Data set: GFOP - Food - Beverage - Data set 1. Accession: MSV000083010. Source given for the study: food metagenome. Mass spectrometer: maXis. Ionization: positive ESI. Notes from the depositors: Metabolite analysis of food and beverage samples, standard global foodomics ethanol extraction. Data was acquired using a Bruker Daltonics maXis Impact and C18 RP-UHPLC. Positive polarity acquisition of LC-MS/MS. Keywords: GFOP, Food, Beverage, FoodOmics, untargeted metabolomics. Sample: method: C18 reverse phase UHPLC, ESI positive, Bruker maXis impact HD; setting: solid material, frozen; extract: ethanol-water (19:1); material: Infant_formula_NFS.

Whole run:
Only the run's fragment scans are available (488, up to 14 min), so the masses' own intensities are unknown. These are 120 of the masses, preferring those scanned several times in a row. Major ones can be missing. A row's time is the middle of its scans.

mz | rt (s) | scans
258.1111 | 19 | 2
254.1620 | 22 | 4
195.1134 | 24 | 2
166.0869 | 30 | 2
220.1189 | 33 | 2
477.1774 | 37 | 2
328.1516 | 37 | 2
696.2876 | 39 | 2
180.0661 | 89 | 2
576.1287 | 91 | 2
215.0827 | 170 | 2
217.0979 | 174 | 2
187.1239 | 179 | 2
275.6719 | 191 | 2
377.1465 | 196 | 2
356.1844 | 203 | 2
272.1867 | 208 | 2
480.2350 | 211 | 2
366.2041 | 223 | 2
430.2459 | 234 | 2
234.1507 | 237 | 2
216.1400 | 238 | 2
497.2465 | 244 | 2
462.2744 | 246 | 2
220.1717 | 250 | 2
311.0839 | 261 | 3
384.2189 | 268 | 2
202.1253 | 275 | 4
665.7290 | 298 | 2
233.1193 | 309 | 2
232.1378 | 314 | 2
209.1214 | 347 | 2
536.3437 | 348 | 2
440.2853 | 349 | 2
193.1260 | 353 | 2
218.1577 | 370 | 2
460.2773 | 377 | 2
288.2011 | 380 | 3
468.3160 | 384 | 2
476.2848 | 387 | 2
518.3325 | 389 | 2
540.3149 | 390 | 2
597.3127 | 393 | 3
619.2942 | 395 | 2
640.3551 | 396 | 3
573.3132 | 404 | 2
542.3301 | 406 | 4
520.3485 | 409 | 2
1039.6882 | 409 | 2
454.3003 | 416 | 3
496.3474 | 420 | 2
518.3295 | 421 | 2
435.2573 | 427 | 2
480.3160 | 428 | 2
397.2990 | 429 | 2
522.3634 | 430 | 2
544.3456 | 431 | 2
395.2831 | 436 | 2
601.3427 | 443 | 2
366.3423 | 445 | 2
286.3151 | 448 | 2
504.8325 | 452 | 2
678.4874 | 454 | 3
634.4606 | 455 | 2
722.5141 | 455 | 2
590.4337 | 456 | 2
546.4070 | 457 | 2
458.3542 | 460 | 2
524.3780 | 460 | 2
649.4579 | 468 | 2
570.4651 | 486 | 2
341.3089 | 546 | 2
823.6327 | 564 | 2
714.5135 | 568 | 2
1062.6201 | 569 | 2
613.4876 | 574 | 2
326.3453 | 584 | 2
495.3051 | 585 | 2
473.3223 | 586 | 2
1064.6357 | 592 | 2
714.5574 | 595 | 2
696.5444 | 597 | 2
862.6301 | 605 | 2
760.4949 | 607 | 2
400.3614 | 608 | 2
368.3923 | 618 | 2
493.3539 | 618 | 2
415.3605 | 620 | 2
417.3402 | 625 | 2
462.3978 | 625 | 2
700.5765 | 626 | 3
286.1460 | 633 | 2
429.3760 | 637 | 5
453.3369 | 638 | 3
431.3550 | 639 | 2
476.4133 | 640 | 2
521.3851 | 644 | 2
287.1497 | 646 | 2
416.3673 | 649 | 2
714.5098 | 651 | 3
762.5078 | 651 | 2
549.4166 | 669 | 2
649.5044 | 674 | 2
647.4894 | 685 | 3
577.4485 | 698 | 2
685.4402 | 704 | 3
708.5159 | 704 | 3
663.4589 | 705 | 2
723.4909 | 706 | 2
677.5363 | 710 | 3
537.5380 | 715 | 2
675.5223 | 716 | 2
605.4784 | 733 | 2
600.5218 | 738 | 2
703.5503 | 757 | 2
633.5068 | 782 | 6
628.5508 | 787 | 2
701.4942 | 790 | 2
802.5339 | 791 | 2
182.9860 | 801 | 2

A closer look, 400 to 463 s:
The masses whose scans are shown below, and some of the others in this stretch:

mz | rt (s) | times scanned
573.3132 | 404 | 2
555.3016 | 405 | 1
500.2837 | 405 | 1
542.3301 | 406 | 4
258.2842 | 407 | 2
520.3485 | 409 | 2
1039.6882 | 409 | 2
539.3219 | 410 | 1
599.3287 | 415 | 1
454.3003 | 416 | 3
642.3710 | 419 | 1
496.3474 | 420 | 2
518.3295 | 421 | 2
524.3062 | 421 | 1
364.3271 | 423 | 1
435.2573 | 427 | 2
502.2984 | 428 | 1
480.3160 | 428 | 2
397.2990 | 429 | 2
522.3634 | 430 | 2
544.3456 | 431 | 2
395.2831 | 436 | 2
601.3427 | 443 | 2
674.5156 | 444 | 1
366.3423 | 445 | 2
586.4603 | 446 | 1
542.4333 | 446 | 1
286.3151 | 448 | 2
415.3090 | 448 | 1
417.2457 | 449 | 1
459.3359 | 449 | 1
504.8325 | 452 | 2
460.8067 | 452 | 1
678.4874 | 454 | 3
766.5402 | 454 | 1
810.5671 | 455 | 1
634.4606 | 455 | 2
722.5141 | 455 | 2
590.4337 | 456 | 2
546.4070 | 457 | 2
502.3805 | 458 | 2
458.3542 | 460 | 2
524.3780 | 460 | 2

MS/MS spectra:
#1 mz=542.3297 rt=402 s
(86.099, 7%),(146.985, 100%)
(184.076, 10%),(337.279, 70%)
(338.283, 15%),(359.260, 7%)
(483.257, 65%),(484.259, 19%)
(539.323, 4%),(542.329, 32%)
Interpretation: Fragment formulas: 483.257 C23H41NaO7P+, 146.985 C4H4O4P+, 86.099 C5H12N+. Likely formula C26H50NO7P ([M+Na]+, ion C26H50NNaO7P+). Class: Glycerophospholipids.

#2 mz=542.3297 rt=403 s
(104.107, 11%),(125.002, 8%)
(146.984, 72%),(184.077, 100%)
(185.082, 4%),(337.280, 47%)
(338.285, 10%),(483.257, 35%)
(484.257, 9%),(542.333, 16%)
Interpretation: Fragments: 184.077 C12H10NO+, 104.107 C5H14NO+. Best ion formula, uncertain: C26H50NNaO7P+. Class: Glycerophospholipids.

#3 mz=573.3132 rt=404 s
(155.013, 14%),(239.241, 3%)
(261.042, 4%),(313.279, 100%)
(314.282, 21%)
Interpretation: Composition C25H50O12P+; not identified further. Much of the strong signal is not assigned to this ion.

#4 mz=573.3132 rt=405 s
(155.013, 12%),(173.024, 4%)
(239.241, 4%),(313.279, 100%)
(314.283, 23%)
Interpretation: Composition C25H50O12P+; not identified further. Much of the strong signal is not assigned to this ion.

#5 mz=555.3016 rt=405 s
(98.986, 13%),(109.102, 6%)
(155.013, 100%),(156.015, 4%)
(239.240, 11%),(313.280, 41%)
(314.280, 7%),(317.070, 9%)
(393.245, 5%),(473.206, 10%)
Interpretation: Likely the lipid LPI 16:0 (C25H49O12P, [M+H-H2O]+).

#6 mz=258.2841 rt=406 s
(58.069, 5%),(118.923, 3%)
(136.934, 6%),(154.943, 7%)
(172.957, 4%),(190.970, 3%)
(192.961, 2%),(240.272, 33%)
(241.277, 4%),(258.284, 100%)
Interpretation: Likely formula C16H35NO ([M+H]+, ion C16H36NO+).

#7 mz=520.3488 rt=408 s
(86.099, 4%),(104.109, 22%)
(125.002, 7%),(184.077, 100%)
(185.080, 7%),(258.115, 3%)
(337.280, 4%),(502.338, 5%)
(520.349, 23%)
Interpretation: Appears at about the same time as scan 1, and the two masses fit one molecule, C26H50NO7P, as [M+Na]+ there and [M+H]+ here. The ion is then C26H51NO7P+.

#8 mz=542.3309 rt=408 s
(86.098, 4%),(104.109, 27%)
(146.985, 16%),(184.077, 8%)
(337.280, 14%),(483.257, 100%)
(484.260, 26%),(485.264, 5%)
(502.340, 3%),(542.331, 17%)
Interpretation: Likely formula C26H50NO7P ([M+Na]+, ion C26H50NNaO7P+). Class: Glycerophospholipids. A better scan would help confirm this.

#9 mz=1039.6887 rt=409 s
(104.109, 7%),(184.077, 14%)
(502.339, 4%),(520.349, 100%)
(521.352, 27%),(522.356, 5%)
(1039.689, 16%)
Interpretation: Appears at about the same time as scan 1, and the two masses fit one molecule, C26H50NO7P, as [M+Na]+ there and [2M+H]+ here. The ion is then C52H101N2O14P2+.

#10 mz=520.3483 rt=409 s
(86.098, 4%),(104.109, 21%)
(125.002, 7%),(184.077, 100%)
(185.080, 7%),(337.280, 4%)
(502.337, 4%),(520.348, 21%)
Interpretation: Comes out with scan 1, and together they fit one molecule, C26H50NO7P, as [M+Na]+ there and [M+H]+ here. The ion is then C26H51NO7P+.

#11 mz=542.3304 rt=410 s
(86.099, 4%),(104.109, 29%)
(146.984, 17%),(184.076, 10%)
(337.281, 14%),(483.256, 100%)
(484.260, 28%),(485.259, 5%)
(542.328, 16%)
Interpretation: Likely formula C26H50NO7P ([M+Na]+, ion C26H50NNaO7P+). Class: Glycerophospholipids. A better scan would help confirm this.

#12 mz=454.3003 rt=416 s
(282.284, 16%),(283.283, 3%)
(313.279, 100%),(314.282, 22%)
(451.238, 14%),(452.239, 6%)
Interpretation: Fragments: 313.279 C19H37O3+, 282.284 C18H36NO+. Likely the lipid LPE 16:0 (C21H44NO7P, [M+H]+).

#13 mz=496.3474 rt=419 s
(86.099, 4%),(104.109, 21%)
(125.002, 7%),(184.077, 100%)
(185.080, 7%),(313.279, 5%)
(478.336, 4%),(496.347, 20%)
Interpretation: Fragment formulas: 125.002 C2H6O4P+, 104.109 C5H14NO+. Composition C24H51NO7P+; not identified further. Class: Glycerophospholipids.

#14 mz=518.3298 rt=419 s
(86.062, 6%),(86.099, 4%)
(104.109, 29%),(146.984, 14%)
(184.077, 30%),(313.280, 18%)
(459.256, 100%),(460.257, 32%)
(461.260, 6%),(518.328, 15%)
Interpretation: Assigned product ions: 459.256 C21H41NaO7P+, 184.077 C12H10NO+. Likely the lipid LPC 16:0 (C24H50NO7P, [M+Na]+).

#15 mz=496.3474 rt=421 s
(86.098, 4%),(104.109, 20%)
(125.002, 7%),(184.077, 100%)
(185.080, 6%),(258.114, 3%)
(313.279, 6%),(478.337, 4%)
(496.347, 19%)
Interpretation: Appears at about the same time as scan 14, and the two masses fit one molecule, C24H50NO7P, as [M+Na]+ there and [M+H]+ here. So this ion is probably C24H51NO7P+.

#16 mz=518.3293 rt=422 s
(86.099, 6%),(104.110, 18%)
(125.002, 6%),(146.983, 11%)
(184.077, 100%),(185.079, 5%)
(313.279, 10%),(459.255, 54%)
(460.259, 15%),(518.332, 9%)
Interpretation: Fragment formulas: 459.255 C21H41NaO7P+, 146.983 C2H5NaO4P+. Composition C24H50NNaO7P+; not identified further. Class: Glycerophospholipids.

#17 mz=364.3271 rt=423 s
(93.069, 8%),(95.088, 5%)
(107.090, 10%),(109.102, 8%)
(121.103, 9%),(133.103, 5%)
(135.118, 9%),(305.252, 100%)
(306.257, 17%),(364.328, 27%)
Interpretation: Fragments: 305.252 C20H33O2+, 135.118 C10H15+, 121.103 C9H13+, 93.069 C7H9+. Likely formula C23H42NO2 ([M]+, ion C23H42NO2+). Class: Organonitrogen compounds.

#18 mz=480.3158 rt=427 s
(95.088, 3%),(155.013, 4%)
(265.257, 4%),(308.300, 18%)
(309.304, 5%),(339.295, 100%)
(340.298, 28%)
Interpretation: Peaks explained: 339.295 C21H39O3+, 308.300 C20H38NO+. Tentatively the lipid LPE 18:1 (C23H46NO7P, [M+H]+).

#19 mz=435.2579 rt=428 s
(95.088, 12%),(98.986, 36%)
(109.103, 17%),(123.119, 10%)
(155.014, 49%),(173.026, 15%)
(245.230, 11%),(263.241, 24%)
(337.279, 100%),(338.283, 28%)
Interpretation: Tentatively the lipid LPA 18:2 (C21H39O7P, [M+H]+). A better scan would help confirm this.

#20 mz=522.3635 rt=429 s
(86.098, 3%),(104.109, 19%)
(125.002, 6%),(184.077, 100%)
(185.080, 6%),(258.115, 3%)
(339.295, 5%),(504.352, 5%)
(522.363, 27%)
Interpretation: Peaks explained: 184.077 C12H10NO+, 125.002 C2H6O4P+, 104.109 C5H14NO+. Composition C26H53NO7P+; not identified further. Class: Glycerophospholipids.

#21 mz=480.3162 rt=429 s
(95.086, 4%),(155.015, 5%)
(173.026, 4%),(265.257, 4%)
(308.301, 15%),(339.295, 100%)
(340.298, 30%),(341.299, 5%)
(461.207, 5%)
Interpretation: Peaks explained: 339.295 C21H39O3+, 265.257 C18H33O+. Composition C23H47NO7P+; not identified further.

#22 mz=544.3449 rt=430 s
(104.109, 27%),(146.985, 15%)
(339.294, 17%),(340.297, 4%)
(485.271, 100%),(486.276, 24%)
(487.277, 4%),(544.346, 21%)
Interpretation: Fragments: 485.271 C23H43NaO7P+, 339.294 C21H39O3+, 146.985 C4H4O4P+, 104.109 C5H14NO+. Tentatively the lipid LPC 18:1 (C26H52NO7P, [M+Na]+).

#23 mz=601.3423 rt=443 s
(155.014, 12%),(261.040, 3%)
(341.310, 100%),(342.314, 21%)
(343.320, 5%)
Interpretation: Fragments: 343.320 C21H43O3+, 341.310 C21H41O3+. Likely the lipid LPI 18:0 (C27H53O12P, [M+H]+).

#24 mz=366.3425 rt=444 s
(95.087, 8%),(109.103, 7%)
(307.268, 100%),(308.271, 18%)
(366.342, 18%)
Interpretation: Fragments: 307.268 C20H35O2+, 109.103 C8H13+, 95.087 C7H11+. Likely formula C23H44NO2 ([M]+, ion C23H44NO2+).

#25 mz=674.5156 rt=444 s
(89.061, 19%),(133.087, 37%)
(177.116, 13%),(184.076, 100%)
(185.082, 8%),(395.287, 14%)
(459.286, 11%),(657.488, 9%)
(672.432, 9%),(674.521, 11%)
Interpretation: Fragment formulas: 657.488 C37H70O7P+, 459.286 C24H44O6P+. Level 4: C37H73NO7P+.

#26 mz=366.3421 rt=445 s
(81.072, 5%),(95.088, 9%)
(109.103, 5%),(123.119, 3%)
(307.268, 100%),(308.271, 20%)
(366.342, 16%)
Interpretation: Assigned product ions: 307.268 C20H35O2+, 109.103 C8H13+, 81.072 C6H9+. Likely formula C23H44NO2 ([M]+, ion C23H44NO2+).

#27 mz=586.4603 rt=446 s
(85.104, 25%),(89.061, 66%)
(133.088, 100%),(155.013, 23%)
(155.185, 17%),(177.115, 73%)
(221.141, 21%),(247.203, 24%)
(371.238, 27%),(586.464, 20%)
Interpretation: Composition C29H64NO10+; not identified further. A better scan would help confirm this.

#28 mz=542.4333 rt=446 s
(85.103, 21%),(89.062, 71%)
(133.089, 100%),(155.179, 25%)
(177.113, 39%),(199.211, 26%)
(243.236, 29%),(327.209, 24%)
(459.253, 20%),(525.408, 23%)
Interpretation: Best ion formula, uncertain: C27H60NO9+. A better scan would help confirm this.

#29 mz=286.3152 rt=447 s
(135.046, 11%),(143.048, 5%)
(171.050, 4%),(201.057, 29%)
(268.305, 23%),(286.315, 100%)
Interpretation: Best ion formula, uncertain: C18H40NO+. A better scan would help confirm this.

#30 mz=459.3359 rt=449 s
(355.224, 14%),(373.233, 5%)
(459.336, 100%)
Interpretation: Composition C23H48NaO7+; not identified further. Another ion of the same compound would help confirm this.

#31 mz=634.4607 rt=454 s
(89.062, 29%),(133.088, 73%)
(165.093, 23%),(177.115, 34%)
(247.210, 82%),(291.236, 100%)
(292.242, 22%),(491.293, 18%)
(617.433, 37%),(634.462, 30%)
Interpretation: Peaks explained: 617.433 C33H61O10+, 491.293 C24H43O10+, 291.236 C19H31O2+, 165.093 C10H13O2+, 133.088 C6H13O3+, 89.062 C4H9O2+. Composition C33H64NO10+; not identified further.

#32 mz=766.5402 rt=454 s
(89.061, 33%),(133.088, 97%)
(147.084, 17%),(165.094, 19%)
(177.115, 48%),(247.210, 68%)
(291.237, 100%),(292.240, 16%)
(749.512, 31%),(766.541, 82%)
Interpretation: Assigned ions: 749.512 C39H73O13+, 291.237 C19H31O2+, 133.088 C6H13O3+, 89.061 C4H9O2+. Best ion formula, uncertain: C39H76NO13+.

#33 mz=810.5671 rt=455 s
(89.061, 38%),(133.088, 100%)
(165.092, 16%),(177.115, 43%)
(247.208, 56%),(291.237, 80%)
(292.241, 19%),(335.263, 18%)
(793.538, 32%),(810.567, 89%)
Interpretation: Likely formula C41H76O14 ([M+NH4]+, ion C41H80NO14+). A better scan would help confirm this.
Possible structures for C41H76O14 [M+NH4]+ (probability): CCCCCCCCCc1ccc(OCCOCCOCCOCCOCCOCCOCCOCCOCCOCCOCCOCCOCCO)cc1 0.17; CCCCCCC(C)(C)c1ccc(OCCOCCOCCOCCOCCOCCOCCOCCOCCOCCOCCOCCOCCO)cc1 0.04; CCC(C)CCC(CC)c1ccc(OCCOCCOCCOCCOCCOCCOCCOCCOCCOCCOCCOCCOCCO)cc1 0.03; other 0.76

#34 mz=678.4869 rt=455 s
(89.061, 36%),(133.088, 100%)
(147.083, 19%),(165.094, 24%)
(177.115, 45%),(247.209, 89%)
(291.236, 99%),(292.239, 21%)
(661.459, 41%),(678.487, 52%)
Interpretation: Best ion formula, uncertain: C35H68NO11+. A better scan would help confirm this.

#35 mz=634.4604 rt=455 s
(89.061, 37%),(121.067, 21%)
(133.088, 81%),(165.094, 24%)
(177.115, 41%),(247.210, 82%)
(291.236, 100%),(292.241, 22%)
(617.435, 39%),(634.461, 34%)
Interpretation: Composition C33H64NO10+; not identified further.

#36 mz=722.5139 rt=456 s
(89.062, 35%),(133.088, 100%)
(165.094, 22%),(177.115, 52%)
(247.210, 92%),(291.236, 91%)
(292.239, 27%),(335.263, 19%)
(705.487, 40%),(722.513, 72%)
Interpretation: Best ion formula, uncertain: C37H72NO12+. A better scan would help confirm this.

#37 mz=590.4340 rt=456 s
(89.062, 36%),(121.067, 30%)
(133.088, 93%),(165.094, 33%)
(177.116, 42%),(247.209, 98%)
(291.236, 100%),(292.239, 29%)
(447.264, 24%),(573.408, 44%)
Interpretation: Fragment formulas: 573.408 C31H57O9+, 447.264 C22H39O9+, 291.236 C19H31O2+, 247.209 C17H27O+, 165.094 C10H13O2+, 121.067 C8H9O+. Composition C31H60NO9+; not identified further. Class: Benzene and substituted derivatives.

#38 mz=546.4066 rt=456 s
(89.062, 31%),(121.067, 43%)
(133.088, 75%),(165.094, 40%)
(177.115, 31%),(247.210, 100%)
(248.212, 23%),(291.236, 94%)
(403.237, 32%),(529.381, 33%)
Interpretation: Best ion formula, uncertain: C29H56NO8+. A better scan would help confirm this.

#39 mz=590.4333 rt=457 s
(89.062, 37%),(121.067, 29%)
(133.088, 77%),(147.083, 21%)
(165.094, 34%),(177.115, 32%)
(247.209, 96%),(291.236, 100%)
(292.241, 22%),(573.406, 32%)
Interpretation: Tentatively CCCCCCCCCc1ccc(OCCOCCOCCOCCOCCOCCOCCOCCO)cc1 or a related isomer (C31H56O9, [M+NH4]+). Class: Benzene and substituted derivatives. A better scan would help confirm this.
Possible structures for C31H56O9 [M+NH4]+ (probability): CCCCCCC(C)(C)c1ccc(OCCOCCOCCOCCOCCOCCOCCOCCO)cc1 0.17; CCCCCCCCCc1ccc(OCCOCCOCCOCCOCCOCCOCCOCCO)cc1 0.17; other 0.66

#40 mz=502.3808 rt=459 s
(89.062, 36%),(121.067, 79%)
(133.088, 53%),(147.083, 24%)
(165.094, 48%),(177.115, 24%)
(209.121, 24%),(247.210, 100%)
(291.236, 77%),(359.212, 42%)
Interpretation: Assigned ions: 247.210 C17H27O+, 165.094 C10H13O2+, 121.067 C8H9O+. Composition C27H52NO7+; not identified further. Class: Benzene and substituted derivatives.

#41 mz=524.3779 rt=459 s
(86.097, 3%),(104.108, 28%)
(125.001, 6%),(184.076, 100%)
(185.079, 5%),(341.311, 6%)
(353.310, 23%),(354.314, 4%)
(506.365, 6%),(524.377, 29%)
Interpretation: Composition C26H55NO7P+; not identified further. Class: Glycerophospholipids. A better scan would help confirm this.

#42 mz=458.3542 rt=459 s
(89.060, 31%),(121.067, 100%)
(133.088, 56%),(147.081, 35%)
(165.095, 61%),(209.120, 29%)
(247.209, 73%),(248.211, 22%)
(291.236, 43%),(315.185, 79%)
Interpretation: Likely formula C25H44O6 ([M+NH4]+, ion C25H48NO6+). A better scan would help confirm this.
Possible structures for C25H44O6 [M+NH4]+ (probability): CCCCCCC(C)(C)c1ccc(OCCOCCOCCOCCOCCO)cc1 0.23; CCCCCCCCCc1ccc(OCCOCCOCCOCCOCCO)cc1 0.11; other 0.66

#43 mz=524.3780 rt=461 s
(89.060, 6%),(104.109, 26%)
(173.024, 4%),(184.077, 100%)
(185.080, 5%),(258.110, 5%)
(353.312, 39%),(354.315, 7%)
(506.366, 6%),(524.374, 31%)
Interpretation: Composition C26H55NO7P+; not identified further. Class: Glycerophospholipids.

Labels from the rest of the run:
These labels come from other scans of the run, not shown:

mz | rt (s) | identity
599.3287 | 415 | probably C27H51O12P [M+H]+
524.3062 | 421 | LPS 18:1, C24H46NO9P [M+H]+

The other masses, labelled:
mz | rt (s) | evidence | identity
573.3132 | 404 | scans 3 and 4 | probably C25H50O12P+ (the spectrum may be mixed)
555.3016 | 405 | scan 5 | likely LPI 16:0, C25H49O12P [M+H-H2O]+
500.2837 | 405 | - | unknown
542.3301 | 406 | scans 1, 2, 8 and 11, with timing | probably [M+Na]+ of the molecule that gives 520.3485 (C26H50NO7P)
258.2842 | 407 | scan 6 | probably C16H35NO [M+H]+
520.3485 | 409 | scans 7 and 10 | probably C26H50NO7P [M+H]+
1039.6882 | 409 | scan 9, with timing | probably [2M+H]+ of the molecule that gives 520.3485 (C26H50NO7P)
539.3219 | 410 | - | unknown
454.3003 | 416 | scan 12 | likely LPE 16:0, C21H44NO7P [M+H]+
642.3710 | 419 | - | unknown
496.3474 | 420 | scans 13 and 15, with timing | probably [M+H]+ of the molecule that gives 518.3295 (likely LPC 16:0)
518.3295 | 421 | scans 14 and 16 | likely LPC 16:0, C24H50NO7P [M+Na]+
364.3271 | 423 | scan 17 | probably C23H42NO2 [M]+
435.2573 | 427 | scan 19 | tentatively LPA 18:2, C21H39O7P [M+H]+
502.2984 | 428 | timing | probably [M+Na]+ of the molecule that gives 480.3160 (tentatively LPE 18:1)
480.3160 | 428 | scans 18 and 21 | tentatively LPE 18:1, C23H46NO7P [M+H]+
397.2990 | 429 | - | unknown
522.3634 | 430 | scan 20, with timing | probably [M+H]+ of the molecule that gives 544.3456 (tentatively LPC 18:1)
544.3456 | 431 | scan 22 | tentatively LPC 18:1, C26H52NO7P [M+Na]+
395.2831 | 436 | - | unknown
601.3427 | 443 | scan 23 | likely LPI 18:0, C27H53O12P [M+H]+
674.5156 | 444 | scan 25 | C37H73NO7P+
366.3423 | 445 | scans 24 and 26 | probably C23H44NO2 [M]+
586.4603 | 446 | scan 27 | probably C29H64NO10+
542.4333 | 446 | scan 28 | tentatively C27H60NO9+
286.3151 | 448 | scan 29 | tentatively C18H40NO+
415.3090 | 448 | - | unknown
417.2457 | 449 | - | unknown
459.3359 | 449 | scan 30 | probably C23H48NaO7+
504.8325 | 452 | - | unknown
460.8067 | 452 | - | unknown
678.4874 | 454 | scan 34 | tentatively C35H68NO11+, in a PEG-type series, so probably a contaminant
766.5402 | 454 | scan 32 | tentatively C39H76NO13+, in a PEG-type series, so probably a contaminant
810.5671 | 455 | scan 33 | probably C41H76O14 [M+NH4]+, in a PEG-type series, so probably a contaminant
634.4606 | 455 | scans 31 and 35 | C33H64NO10+, in a PEG-type series, so probably a contaminant
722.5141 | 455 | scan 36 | tentatively C37H72NO12+, in a PEG-type series, so probably a contaminant
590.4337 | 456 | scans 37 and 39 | tentatively CCCCCCCCCc1ccc(OCCOCCOCCOCCOCCOCCOCCOCCO)cc1 or an isomer, C31H56O9 [M+NH4]+, usually a lab contaminant
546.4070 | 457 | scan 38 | tentatively C29H56NO8+, in a PEG-type series, so probably a contaminant
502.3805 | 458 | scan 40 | C27H52NO7+, in a PEG-type series, so probably a contaminant
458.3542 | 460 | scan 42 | probably C25H44O6 [M+NH4]+, in a PEG-type series, so probably a contaminant
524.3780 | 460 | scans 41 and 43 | probably C26H55NO7P+

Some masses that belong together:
- At 409 s, 3 masses probably come from one molecule, C26H50NO7P: 520.3485 [M+H]+, 542.3301 [M+Na]+ and 1039.6882 [2M+H]+.
- At 421 s, 2 masses probably come from one molecule, likely LPC 16:0 (C24H50NO7P): 518.3295 [M+Na]+ and 496.3474 [M+H]+.
- At 428 s, 2 masses probably come from one molecule, tentatively LPE 18:1 (C23H46NO7P): 480.3160 [M+H]+ and 502.2984 [M+Na]+.
- At 431 s, 2 masses probably come from one molecule, tentatively LPC 18:1 (C26H52NO7P): 544.3456 [M+Na]+ and 522.3634 [M+H]+.